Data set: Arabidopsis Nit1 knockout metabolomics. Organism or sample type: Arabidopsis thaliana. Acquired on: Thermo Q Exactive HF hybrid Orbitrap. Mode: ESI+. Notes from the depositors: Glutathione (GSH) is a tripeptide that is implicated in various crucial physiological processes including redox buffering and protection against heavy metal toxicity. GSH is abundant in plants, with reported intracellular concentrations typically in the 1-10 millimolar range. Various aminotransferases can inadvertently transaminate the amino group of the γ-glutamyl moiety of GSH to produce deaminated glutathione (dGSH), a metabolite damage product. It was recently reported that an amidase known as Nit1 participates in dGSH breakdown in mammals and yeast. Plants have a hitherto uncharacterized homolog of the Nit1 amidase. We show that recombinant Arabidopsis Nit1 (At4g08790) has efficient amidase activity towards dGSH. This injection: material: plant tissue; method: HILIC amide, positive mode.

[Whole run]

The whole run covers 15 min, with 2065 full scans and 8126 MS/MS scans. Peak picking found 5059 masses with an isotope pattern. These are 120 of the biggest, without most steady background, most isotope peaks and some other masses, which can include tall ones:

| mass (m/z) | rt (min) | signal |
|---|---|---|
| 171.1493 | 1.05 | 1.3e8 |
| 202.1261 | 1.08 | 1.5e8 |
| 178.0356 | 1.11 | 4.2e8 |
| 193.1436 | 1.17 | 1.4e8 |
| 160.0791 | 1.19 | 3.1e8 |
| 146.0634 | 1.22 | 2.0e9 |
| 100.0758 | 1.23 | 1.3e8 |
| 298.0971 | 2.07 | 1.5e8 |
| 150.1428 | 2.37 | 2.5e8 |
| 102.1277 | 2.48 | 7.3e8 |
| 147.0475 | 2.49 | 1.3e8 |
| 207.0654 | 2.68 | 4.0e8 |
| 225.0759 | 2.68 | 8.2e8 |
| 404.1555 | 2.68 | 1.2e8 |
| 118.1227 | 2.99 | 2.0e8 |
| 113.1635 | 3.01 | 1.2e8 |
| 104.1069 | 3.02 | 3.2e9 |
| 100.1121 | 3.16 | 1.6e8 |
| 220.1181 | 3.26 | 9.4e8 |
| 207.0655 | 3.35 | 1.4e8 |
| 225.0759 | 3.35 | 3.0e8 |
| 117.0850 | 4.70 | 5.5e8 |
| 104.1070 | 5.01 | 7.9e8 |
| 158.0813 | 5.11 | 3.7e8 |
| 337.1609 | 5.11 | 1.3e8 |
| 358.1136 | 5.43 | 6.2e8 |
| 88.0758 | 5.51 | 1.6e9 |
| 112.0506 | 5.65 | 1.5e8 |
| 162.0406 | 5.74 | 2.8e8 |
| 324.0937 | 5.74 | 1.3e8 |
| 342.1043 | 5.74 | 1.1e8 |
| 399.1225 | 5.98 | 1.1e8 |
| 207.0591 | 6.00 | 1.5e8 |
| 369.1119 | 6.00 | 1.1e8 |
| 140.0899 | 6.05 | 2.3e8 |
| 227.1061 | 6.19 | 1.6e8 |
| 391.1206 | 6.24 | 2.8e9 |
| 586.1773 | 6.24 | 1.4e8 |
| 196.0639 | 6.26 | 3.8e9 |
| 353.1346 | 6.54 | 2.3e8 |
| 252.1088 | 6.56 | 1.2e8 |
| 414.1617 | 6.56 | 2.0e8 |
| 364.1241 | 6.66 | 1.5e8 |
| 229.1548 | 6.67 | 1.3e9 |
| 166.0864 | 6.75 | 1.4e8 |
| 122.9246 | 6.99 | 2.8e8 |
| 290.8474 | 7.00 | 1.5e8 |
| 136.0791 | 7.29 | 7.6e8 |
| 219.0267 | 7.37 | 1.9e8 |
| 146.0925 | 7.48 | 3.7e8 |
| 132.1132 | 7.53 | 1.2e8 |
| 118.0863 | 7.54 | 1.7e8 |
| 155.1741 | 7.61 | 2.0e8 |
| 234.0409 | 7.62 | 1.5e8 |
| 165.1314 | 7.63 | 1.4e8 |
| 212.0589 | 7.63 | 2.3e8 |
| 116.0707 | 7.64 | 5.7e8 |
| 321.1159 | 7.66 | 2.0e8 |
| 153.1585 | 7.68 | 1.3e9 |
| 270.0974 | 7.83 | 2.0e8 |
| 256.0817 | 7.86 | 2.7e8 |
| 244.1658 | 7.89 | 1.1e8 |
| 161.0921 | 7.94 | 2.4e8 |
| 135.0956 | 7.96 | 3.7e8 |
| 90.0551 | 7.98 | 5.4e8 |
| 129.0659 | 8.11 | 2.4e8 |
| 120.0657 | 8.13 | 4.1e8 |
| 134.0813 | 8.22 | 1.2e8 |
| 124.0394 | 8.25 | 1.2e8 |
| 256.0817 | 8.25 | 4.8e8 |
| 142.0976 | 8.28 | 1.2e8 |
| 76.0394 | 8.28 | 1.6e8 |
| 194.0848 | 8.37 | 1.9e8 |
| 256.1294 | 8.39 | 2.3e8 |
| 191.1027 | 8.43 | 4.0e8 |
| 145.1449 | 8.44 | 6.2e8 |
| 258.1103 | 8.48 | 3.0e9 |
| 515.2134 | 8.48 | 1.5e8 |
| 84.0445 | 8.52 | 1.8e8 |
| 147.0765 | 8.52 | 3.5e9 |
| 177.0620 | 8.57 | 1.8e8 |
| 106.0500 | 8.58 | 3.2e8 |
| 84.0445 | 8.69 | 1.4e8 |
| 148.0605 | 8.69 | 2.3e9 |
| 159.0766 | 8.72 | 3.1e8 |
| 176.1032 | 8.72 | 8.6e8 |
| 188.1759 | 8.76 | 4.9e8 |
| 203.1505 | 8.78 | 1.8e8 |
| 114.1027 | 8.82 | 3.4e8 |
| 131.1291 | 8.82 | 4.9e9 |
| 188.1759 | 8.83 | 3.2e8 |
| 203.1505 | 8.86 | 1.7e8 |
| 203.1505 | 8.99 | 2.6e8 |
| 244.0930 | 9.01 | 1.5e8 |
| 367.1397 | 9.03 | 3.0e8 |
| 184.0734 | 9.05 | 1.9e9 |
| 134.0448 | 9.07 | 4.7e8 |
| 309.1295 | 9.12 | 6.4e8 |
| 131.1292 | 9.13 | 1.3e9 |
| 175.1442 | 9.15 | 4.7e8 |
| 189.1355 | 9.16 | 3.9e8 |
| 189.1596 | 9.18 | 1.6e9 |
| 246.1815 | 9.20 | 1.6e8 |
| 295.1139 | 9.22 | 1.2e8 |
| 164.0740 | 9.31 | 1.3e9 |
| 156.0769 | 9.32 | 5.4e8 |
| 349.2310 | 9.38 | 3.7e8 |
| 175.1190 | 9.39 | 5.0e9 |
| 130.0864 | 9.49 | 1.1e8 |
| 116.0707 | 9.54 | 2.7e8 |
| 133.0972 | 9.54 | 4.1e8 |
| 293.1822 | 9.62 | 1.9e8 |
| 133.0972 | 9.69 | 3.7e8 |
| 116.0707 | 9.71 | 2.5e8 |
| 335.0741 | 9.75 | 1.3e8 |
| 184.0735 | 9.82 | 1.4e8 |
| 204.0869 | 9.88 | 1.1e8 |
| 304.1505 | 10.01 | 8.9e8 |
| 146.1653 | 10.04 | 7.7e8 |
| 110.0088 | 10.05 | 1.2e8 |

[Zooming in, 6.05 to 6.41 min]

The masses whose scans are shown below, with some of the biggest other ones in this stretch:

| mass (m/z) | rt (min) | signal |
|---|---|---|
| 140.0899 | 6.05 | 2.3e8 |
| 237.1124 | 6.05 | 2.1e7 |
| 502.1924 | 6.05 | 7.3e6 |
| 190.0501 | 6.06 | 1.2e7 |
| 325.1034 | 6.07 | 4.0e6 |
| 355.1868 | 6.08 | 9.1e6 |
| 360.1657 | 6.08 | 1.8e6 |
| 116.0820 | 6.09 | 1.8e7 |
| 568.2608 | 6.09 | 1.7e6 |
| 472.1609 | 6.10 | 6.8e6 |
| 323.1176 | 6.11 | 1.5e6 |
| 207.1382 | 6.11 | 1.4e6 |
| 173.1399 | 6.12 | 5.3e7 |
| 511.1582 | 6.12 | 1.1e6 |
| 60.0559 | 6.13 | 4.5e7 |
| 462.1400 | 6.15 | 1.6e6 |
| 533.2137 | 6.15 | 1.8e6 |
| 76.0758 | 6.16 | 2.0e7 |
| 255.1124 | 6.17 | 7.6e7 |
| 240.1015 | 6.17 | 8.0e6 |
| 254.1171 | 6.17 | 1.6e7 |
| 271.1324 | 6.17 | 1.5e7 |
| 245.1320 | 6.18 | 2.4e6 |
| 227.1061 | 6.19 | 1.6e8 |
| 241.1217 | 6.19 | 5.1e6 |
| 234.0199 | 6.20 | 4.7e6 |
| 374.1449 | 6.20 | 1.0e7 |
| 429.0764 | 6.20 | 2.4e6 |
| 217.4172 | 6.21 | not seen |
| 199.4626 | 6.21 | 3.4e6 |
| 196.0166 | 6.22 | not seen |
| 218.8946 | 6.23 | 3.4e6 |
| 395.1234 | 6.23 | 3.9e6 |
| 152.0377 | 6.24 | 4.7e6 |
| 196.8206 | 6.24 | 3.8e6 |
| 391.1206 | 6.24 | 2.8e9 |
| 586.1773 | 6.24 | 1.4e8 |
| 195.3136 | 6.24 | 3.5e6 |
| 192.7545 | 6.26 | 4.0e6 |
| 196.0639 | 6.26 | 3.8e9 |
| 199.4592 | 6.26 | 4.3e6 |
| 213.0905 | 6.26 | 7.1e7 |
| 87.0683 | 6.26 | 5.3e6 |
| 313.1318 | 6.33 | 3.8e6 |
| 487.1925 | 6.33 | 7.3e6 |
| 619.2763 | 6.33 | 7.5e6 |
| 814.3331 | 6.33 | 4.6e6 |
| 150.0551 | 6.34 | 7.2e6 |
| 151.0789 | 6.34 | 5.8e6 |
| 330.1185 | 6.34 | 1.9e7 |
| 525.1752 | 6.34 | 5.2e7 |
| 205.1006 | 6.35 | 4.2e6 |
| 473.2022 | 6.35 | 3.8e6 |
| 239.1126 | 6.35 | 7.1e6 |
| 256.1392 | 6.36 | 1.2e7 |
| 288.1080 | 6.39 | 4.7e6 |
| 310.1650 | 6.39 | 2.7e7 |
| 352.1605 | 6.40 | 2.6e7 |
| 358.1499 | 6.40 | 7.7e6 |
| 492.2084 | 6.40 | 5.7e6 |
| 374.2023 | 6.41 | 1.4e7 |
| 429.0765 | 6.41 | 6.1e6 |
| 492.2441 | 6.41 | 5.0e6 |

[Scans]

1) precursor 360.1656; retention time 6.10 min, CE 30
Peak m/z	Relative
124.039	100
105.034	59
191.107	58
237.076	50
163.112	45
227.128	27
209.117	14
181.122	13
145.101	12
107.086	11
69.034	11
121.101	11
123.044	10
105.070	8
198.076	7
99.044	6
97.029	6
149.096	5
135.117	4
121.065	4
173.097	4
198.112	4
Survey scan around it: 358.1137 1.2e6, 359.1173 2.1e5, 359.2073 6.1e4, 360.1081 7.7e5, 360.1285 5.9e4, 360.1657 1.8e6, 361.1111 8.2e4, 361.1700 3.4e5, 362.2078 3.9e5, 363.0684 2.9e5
Fragment formulas: 191.107 C12H15O2+, 163.112 C11H15O+, 105.034 C7H5O+. Composition C16H26NO8+; not identified further. (p = 0.98)

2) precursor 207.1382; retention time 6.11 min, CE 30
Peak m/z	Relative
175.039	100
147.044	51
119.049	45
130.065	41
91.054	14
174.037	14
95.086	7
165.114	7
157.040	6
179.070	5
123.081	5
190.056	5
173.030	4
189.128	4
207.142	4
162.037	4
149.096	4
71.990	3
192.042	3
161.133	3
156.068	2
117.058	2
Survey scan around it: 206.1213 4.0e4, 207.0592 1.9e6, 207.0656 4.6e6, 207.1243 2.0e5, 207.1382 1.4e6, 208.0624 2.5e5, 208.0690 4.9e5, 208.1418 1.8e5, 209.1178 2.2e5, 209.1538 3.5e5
Assigned ions: 119.049 C8H7O+, 95.086 C7H11+, 91.054 C7H7+. Best ion formula, uncertain: C13H19O2+. Much of the strong signal is not assigned to this ion. The spectrum may be mixed.

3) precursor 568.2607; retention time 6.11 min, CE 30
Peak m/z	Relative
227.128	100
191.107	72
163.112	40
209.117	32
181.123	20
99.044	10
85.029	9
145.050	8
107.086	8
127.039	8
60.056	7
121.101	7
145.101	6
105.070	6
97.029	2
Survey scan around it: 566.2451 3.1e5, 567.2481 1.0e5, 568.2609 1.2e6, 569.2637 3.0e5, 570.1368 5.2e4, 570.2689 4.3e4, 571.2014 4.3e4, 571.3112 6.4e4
Likely formula C24H38O14 ([M+NH4]+, ion C24H42NO14+). (p = 0.99)

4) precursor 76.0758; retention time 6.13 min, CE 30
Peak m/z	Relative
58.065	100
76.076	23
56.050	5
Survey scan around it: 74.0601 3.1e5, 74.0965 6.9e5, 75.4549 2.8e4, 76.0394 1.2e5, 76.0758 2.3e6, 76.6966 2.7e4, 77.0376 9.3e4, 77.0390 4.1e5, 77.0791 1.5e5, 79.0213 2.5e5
Precursor loses H2O to 58.065. [M+H]+ of C3H9NO, probably N-Methylethanolamine, CNCCO. (p = 0.74). Class: Organonitrogen compounds.
Chance of each structure for C3H9NO [M+H]+:
  N-Methylethanolamine, CNCCO (74%)
  Trimethylamine N-oxide, C[N+](C)(C)[O-] (4%)
  not listed (22%)

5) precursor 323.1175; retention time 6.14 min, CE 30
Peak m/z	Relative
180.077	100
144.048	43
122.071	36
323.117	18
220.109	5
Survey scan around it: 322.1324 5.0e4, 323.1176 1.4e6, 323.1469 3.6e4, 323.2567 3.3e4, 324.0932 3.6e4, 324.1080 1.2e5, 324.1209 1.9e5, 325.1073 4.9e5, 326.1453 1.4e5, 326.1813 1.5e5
Low-mass fragments fit 122.071 C6H8N3+. Formula candidates: C14H19N4O3S+, score 0.90. The first would be C14H18N4O3S as [M+H]+.

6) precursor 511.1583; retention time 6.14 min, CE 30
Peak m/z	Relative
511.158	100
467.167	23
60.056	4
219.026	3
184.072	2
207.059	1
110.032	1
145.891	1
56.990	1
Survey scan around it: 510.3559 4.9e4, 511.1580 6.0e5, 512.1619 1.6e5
Composition C22H32KO11+; not identified further. Another ion of the same compound would help confirm this.

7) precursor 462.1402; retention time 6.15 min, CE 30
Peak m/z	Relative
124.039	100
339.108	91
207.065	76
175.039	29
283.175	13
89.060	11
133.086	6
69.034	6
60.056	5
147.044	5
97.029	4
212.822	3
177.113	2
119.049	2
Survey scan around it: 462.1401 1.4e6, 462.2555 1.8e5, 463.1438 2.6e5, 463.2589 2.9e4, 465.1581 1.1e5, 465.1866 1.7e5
Best ion formula, uncertain: C22H24NO10+. (p = 0.58)

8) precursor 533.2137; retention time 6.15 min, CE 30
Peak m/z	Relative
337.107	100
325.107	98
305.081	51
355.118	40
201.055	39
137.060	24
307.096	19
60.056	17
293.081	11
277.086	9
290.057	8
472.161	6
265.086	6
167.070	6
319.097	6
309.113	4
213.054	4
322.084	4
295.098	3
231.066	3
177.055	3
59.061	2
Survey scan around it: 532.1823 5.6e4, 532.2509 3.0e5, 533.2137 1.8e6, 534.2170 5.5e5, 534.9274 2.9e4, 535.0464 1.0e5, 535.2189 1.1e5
Ion C23H33F3N4O5P+; neutral C23H32F3N4O5P, RDBE 9; structure open.

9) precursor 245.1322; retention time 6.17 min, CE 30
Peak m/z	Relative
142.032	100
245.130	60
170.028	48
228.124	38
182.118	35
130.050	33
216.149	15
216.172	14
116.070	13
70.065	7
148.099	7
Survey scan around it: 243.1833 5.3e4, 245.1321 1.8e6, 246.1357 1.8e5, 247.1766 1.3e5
Low-mass fragments fit 116.070 C5H10NO2+, 70.065 C4H8N+.

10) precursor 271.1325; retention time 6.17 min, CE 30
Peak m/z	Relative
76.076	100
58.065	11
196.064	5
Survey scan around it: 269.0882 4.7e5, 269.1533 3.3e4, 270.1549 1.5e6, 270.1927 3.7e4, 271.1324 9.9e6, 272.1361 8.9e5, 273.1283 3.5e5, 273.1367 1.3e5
Best ion formula, uncertain: C9H23N2O5S+. (p = 0.56)

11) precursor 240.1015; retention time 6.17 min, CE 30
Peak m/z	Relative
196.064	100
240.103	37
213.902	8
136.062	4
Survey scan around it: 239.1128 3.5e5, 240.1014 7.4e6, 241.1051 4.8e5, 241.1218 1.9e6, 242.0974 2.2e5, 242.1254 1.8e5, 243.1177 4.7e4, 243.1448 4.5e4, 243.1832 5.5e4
Formula candidates: C7H18N3O4S+, score 0.13.

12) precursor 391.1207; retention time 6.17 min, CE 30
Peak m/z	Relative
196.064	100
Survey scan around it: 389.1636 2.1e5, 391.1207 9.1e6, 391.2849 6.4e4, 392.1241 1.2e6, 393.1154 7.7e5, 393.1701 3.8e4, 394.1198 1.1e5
[2M+H]+ of C6H13NO4S, probably MES, O=S(=O)(O)CCN1CCOCC1. Another ion of the same compound would help confirm this. (p = 0.88)

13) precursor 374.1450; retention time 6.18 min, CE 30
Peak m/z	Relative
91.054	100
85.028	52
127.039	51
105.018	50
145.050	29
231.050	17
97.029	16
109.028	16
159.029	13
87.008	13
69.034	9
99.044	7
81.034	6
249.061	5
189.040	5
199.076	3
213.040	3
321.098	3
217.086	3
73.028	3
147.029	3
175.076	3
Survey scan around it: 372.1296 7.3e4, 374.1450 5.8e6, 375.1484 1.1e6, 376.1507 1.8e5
Assigned ions: 231.050 C9H11O7+, 145.050 C6H9O4+, 127.039 C6H7O3+, 105.018 C3H5O4+, 91.054 C7H7+, 85.028 C4H5O2+. Tentatively O=C(O)CC(=O)OCC1OC(OCc2ccccc2)C(O)C(O)C1O or a related isomer (C16H20O9, [M+NH4]+). (p = 0.56)

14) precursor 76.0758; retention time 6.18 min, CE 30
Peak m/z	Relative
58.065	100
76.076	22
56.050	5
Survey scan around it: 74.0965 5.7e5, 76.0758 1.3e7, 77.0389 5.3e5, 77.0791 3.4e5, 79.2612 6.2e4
Elutes with scan 10, which has this ion among its fragments, so it may be a piece formed before the scan. Going by this scan only: Precursor loses H2O to 58.065. [M+H]+ of C3H9NO, probably N-Methylethanolamine, CNCCO. (p = 0.74).
Chance of each structure for C3H9NO [M+H]+:
  N-Methylethanolamine, CNCCO (74%)
  Trimethylamine N-oxide, C[N+](C)(C)[O-] (4%)
  not listed (22%)

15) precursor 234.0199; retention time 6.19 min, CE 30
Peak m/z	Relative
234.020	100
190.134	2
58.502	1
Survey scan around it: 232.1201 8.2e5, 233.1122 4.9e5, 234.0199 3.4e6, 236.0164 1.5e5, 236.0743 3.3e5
Best ion formula, uncertain: C6H13KNO4S+. Another ion of the same compound would help confirm this.

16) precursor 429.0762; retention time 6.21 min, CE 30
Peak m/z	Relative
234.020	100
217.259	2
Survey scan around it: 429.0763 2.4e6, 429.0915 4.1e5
Elutes with scan 12, and together they fit one molecule, C6H13NO4S, as [2M+H]+ there and [2M+K]+ here. So this ion is probably C12H26KN2O8S2+.

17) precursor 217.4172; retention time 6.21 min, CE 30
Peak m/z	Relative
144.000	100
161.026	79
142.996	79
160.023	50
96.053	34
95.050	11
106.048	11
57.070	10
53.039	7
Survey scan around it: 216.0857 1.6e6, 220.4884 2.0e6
Not annotated.

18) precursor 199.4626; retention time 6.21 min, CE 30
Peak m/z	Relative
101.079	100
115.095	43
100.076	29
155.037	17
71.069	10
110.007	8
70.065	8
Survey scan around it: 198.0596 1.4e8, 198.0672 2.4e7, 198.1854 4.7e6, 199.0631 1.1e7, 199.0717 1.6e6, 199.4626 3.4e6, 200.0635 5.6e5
No annotation. The spectrum may be mixed.

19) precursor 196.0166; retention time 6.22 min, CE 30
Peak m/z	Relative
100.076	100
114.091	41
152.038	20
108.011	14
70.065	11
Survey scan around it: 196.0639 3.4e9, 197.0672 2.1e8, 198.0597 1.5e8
No annotation. The spectrum may be mixed.

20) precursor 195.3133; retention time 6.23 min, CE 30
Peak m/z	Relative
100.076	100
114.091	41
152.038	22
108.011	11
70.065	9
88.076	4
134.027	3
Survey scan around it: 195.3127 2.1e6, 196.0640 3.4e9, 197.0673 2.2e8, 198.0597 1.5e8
Unassigned.

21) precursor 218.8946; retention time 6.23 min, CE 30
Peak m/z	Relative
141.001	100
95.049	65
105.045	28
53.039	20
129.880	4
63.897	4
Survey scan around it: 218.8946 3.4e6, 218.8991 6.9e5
No confident match or formula.

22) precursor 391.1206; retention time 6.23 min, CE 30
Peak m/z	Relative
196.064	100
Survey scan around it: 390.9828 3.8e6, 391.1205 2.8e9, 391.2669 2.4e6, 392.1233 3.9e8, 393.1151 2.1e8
Best ion formula, uncertain: C12H27N2O8S2+. (p = 0.85)

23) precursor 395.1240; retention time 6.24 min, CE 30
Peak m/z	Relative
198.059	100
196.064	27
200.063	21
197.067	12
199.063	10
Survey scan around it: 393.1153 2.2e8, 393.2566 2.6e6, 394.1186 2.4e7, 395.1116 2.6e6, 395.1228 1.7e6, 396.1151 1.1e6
Formula candidates: C19H21F2N2O3S+, score 0.39. The spectrum may be mixed.

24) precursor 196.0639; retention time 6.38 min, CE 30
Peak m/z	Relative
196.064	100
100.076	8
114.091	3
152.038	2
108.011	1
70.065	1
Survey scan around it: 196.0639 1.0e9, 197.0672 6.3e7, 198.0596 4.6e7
This mass peaks at the same time as that of scan 12, and the two masses fit one molecule, C6H13NO4S, as [2M+H]+ there and [M+H]+ here. The precursor loses C4H8O2 (C4H8O2) to 108.011. Characteristic ions: 100.076 methylene-morpholinium. Putatively MES (C6H13NO4S, [M+H]+): C1COCCN1CCS(=O)(=O)O

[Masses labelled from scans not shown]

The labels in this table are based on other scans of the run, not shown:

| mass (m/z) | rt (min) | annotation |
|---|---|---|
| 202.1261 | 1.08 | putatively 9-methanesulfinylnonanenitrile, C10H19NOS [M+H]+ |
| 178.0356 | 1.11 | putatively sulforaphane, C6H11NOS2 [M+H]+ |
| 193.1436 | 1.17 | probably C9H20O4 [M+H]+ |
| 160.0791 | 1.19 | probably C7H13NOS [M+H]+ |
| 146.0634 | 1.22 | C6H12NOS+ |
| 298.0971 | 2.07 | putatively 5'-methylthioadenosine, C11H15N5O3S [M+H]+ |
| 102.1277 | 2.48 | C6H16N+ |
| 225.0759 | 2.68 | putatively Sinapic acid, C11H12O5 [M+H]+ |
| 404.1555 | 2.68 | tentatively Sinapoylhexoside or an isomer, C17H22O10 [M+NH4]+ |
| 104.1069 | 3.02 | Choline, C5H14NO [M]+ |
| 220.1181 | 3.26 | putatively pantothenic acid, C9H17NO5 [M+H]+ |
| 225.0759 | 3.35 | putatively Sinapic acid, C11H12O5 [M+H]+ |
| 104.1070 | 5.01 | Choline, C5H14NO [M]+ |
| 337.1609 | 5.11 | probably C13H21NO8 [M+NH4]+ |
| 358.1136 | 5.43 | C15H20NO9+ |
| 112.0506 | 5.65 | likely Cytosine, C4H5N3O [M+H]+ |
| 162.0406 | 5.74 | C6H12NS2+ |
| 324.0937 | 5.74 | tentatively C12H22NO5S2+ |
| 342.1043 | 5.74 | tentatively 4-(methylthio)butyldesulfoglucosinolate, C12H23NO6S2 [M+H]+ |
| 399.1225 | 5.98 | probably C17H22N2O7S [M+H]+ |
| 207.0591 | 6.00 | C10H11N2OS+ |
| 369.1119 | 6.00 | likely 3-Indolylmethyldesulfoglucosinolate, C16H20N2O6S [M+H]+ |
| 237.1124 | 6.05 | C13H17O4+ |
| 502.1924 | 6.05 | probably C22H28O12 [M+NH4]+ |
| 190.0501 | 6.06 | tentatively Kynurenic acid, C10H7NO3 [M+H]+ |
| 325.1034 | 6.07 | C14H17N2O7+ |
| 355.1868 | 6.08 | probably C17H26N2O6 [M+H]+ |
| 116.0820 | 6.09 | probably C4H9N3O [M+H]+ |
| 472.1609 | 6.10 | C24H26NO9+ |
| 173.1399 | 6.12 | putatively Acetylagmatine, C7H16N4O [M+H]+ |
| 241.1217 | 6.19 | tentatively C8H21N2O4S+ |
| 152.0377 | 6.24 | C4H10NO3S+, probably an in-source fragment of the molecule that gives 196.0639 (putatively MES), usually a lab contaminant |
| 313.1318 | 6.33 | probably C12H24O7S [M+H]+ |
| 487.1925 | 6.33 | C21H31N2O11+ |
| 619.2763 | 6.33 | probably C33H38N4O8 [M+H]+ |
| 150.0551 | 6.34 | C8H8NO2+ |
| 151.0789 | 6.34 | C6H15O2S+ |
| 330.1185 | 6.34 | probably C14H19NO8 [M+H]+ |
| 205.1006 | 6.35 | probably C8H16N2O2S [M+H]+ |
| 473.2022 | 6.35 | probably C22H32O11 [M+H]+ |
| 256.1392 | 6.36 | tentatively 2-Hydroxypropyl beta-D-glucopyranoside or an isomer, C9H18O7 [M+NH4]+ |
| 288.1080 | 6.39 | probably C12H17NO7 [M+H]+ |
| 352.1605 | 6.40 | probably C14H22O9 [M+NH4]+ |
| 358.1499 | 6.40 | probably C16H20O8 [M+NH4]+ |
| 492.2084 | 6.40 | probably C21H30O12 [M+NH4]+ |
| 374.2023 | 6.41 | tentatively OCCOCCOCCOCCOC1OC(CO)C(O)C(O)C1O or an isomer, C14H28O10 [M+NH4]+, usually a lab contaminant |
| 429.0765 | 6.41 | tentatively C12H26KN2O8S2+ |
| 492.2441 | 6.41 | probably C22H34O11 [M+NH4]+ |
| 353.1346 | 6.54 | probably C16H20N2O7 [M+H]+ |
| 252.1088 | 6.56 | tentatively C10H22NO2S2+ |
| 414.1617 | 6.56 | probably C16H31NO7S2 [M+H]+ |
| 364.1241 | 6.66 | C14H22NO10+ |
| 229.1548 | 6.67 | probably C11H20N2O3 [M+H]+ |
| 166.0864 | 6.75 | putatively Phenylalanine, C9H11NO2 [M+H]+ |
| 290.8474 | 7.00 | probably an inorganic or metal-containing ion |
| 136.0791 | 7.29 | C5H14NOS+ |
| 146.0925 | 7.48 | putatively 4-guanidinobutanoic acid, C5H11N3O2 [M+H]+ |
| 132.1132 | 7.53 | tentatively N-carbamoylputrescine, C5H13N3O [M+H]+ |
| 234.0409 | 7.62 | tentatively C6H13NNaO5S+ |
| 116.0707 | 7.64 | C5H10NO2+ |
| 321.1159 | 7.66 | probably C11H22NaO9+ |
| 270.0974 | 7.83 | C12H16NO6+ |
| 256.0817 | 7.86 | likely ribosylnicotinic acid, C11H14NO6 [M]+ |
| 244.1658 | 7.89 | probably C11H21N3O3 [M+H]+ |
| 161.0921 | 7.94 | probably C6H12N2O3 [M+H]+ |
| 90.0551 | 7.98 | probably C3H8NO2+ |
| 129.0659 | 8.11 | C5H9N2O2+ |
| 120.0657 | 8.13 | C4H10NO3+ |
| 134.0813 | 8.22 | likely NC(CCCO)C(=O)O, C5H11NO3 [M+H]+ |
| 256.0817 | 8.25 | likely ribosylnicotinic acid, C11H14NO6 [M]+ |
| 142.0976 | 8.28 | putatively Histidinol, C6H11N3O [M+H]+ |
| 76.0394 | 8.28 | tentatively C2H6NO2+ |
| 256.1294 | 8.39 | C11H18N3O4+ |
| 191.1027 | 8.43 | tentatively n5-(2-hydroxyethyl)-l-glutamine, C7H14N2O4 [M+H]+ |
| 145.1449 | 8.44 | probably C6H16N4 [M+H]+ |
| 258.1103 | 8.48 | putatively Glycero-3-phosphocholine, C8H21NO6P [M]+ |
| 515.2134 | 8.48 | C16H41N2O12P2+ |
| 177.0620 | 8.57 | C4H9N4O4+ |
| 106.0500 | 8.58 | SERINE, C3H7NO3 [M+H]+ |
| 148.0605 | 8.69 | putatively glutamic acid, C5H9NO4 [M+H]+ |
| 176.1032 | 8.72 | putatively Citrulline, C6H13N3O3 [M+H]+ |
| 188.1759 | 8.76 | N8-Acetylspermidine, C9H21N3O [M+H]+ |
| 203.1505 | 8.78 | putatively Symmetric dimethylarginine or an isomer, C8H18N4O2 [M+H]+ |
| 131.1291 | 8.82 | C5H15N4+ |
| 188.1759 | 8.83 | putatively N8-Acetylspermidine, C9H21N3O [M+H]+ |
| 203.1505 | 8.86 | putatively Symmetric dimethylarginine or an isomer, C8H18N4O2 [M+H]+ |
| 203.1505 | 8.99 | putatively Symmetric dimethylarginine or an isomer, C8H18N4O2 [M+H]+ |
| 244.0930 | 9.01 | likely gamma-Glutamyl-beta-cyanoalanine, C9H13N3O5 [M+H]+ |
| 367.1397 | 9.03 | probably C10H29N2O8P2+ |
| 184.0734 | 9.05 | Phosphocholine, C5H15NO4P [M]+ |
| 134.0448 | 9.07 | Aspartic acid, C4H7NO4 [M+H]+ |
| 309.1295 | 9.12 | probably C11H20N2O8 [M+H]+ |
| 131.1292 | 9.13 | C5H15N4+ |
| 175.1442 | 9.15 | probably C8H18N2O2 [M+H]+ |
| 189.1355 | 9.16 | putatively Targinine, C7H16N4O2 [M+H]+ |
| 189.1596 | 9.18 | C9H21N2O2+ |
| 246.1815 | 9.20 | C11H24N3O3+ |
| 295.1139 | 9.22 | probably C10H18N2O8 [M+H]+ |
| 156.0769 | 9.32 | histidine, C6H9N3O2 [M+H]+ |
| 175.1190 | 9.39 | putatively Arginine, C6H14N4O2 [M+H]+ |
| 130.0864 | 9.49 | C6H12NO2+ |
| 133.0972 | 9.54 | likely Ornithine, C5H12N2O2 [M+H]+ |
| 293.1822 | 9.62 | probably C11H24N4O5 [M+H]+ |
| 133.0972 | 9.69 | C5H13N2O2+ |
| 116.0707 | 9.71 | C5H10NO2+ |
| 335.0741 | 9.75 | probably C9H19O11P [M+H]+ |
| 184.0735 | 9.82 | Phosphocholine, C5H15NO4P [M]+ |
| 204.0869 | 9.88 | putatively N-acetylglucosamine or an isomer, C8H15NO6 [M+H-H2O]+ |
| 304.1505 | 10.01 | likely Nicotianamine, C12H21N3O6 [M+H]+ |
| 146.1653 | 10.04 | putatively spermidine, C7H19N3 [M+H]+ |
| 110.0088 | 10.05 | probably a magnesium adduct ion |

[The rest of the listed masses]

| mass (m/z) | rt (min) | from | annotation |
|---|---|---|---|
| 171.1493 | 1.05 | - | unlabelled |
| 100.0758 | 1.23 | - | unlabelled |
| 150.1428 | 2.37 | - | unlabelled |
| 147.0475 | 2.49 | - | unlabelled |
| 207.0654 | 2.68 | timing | probably [M+H-H2O]+ of the molecule that gives 225.0759 (putatively Sinapic acid) |
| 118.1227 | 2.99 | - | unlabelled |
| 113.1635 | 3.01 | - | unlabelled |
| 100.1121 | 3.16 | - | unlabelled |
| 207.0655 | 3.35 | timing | probably [M+H-H2O]+ of the molecule that gives 225.0759 (putatively Sinapic acid) |
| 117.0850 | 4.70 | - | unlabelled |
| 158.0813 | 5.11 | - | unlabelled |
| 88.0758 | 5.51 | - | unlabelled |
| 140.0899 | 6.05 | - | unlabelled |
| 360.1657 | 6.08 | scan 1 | C16H26NO8+ |
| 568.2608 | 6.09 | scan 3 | probably C24H38O14 [M+NH4]+ |
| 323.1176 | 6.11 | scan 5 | unlabelled |
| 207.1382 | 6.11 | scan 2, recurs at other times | tentatively C13H19O2+ (the spectrum may be mixed) (perhaps background, or a peak's tail) |
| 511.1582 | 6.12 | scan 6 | probably C22H32KO11+ |
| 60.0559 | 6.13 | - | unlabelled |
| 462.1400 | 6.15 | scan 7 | tentatively C22H24NO10+ |
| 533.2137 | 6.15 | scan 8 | C23H33F3N4O5P+ |
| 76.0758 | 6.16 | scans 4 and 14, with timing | likely N-Methylethanolamine, C3H9NO [M+H]+, though it may just be an in-source fragment of the molecule that gives 271.1324 (tentatively C9H23N2O5S+) |
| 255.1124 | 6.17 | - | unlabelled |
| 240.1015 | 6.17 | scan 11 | unlabelled |
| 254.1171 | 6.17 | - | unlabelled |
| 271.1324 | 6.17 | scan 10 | tentatively C9H23N2O5S+ |
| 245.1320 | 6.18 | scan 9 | unlabelled |
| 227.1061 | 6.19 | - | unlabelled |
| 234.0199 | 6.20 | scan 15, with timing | C6H13KNO4S+, probably an in-source fragment of the molecule that gives 429.0764 (tentatively C12H26KN2O8S2+) |
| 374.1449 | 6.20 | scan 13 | tentatively O=C(O)CC(=O)OCC1OC(OCc2ccccc2)C(O)C(O)C1O or an isomer, C16H20O9 [M+NH4]+ |
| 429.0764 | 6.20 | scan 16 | tentatively C12H26KN2O8S2+ |
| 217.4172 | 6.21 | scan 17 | unlabelled |
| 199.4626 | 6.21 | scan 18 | unlabelled |
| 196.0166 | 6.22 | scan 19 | unlabelled |
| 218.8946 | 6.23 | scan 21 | unlabelled |
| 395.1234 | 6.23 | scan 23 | unlabelled |
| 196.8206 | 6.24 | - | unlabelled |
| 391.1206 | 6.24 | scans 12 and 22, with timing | probably [2M+H]+ of the molecule that gives 196.0639 (putatively MES), usually a lab contaminant |
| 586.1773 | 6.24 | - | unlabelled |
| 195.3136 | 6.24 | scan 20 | unlabelled |
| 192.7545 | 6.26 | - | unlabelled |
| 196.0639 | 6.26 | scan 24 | putatively MES, C6H13NO4S [M+H]+, usually a lab contaminant |
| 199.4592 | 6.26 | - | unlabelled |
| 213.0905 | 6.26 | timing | probably [M+NH4]+ of the molecule that gives 196.0639 (putatively MES), usually a lab contaminant |
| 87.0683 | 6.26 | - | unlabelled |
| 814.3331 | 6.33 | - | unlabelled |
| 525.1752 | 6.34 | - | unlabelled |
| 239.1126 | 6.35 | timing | probably [M+H]+ of the molecule that gives 256.1392 (tentatively 2-Hydroxypropyl beta-D-glucopyranoside or an isomer) |
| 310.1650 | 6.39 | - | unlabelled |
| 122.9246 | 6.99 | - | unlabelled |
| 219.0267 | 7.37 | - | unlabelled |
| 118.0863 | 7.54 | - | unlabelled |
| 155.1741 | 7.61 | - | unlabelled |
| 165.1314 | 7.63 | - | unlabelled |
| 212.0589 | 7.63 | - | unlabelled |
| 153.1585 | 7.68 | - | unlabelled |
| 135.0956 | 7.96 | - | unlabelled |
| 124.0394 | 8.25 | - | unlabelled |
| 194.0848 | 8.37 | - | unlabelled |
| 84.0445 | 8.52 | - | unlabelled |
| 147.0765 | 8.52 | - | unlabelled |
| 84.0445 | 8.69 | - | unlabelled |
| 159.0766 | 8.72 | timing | probably [M+H-NH3]+ of the molecule that gives 176.1032 (putatively Citrulline) |
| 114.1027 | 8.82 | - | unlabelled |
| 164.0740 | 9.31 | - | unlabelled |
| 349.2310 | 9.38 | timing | probably [2M+H]+ of the molecule that gives 175.1190 (putatively Arginine) |
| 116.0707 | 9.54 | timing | probably [M+H-NH3]+ of the molecule that gives 133.0972 (likely Ornithine) |

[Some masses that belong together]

- At 2.68 min, 2 masses probably come from one molecule, putatively Sinapic acid (C11H12O5): 225.0759 [M+H]+ and 207.0654 [M+H-H2O]+.
- At 3.35 min, 2 masses probably come from one molecule, putatively Sinapic acid (C11H12O5): 225.0759 [M+H]+ and 207.0655 [M+H-H2O]+.
- At 6.26 min, 4 masses probably come from one molecule, putatively MES (C6H13NO4S), usually a lab contaminant: 196.0639 [M+H]+, 213.0905 [M+NH4]+, 391.1206 [2M+H]+ and 152.0377 fragment.
- At 6.36 min, 2 masses probably come from one molecule, tentatively 2-Hydroxypropyl beta-D-glucopyranoside or an isomer (C9H18O7): 256.1392 [M+NH4]+ and 239.1126 [M+H]+.
- At 8.72 min, 2 masses probably come from one molecule, putatively Citrulline (C6H13N3O3): 176.1032 [M+H]+ and 159.0766 [M+H-NH3]+.
- At 9.39 min, 2 masses probably come from one molecule, putatively Arginine (C6H14N4O2): 175.1190 [M+H]+ and 349.2310 [2M+H]+.
- At 9.54 min, 2 masses probably come from one molecule, likely Ornithine (C5H12N2O2): 133.0972 [M+H]+ and 116.0707 [M+H-NH3]+.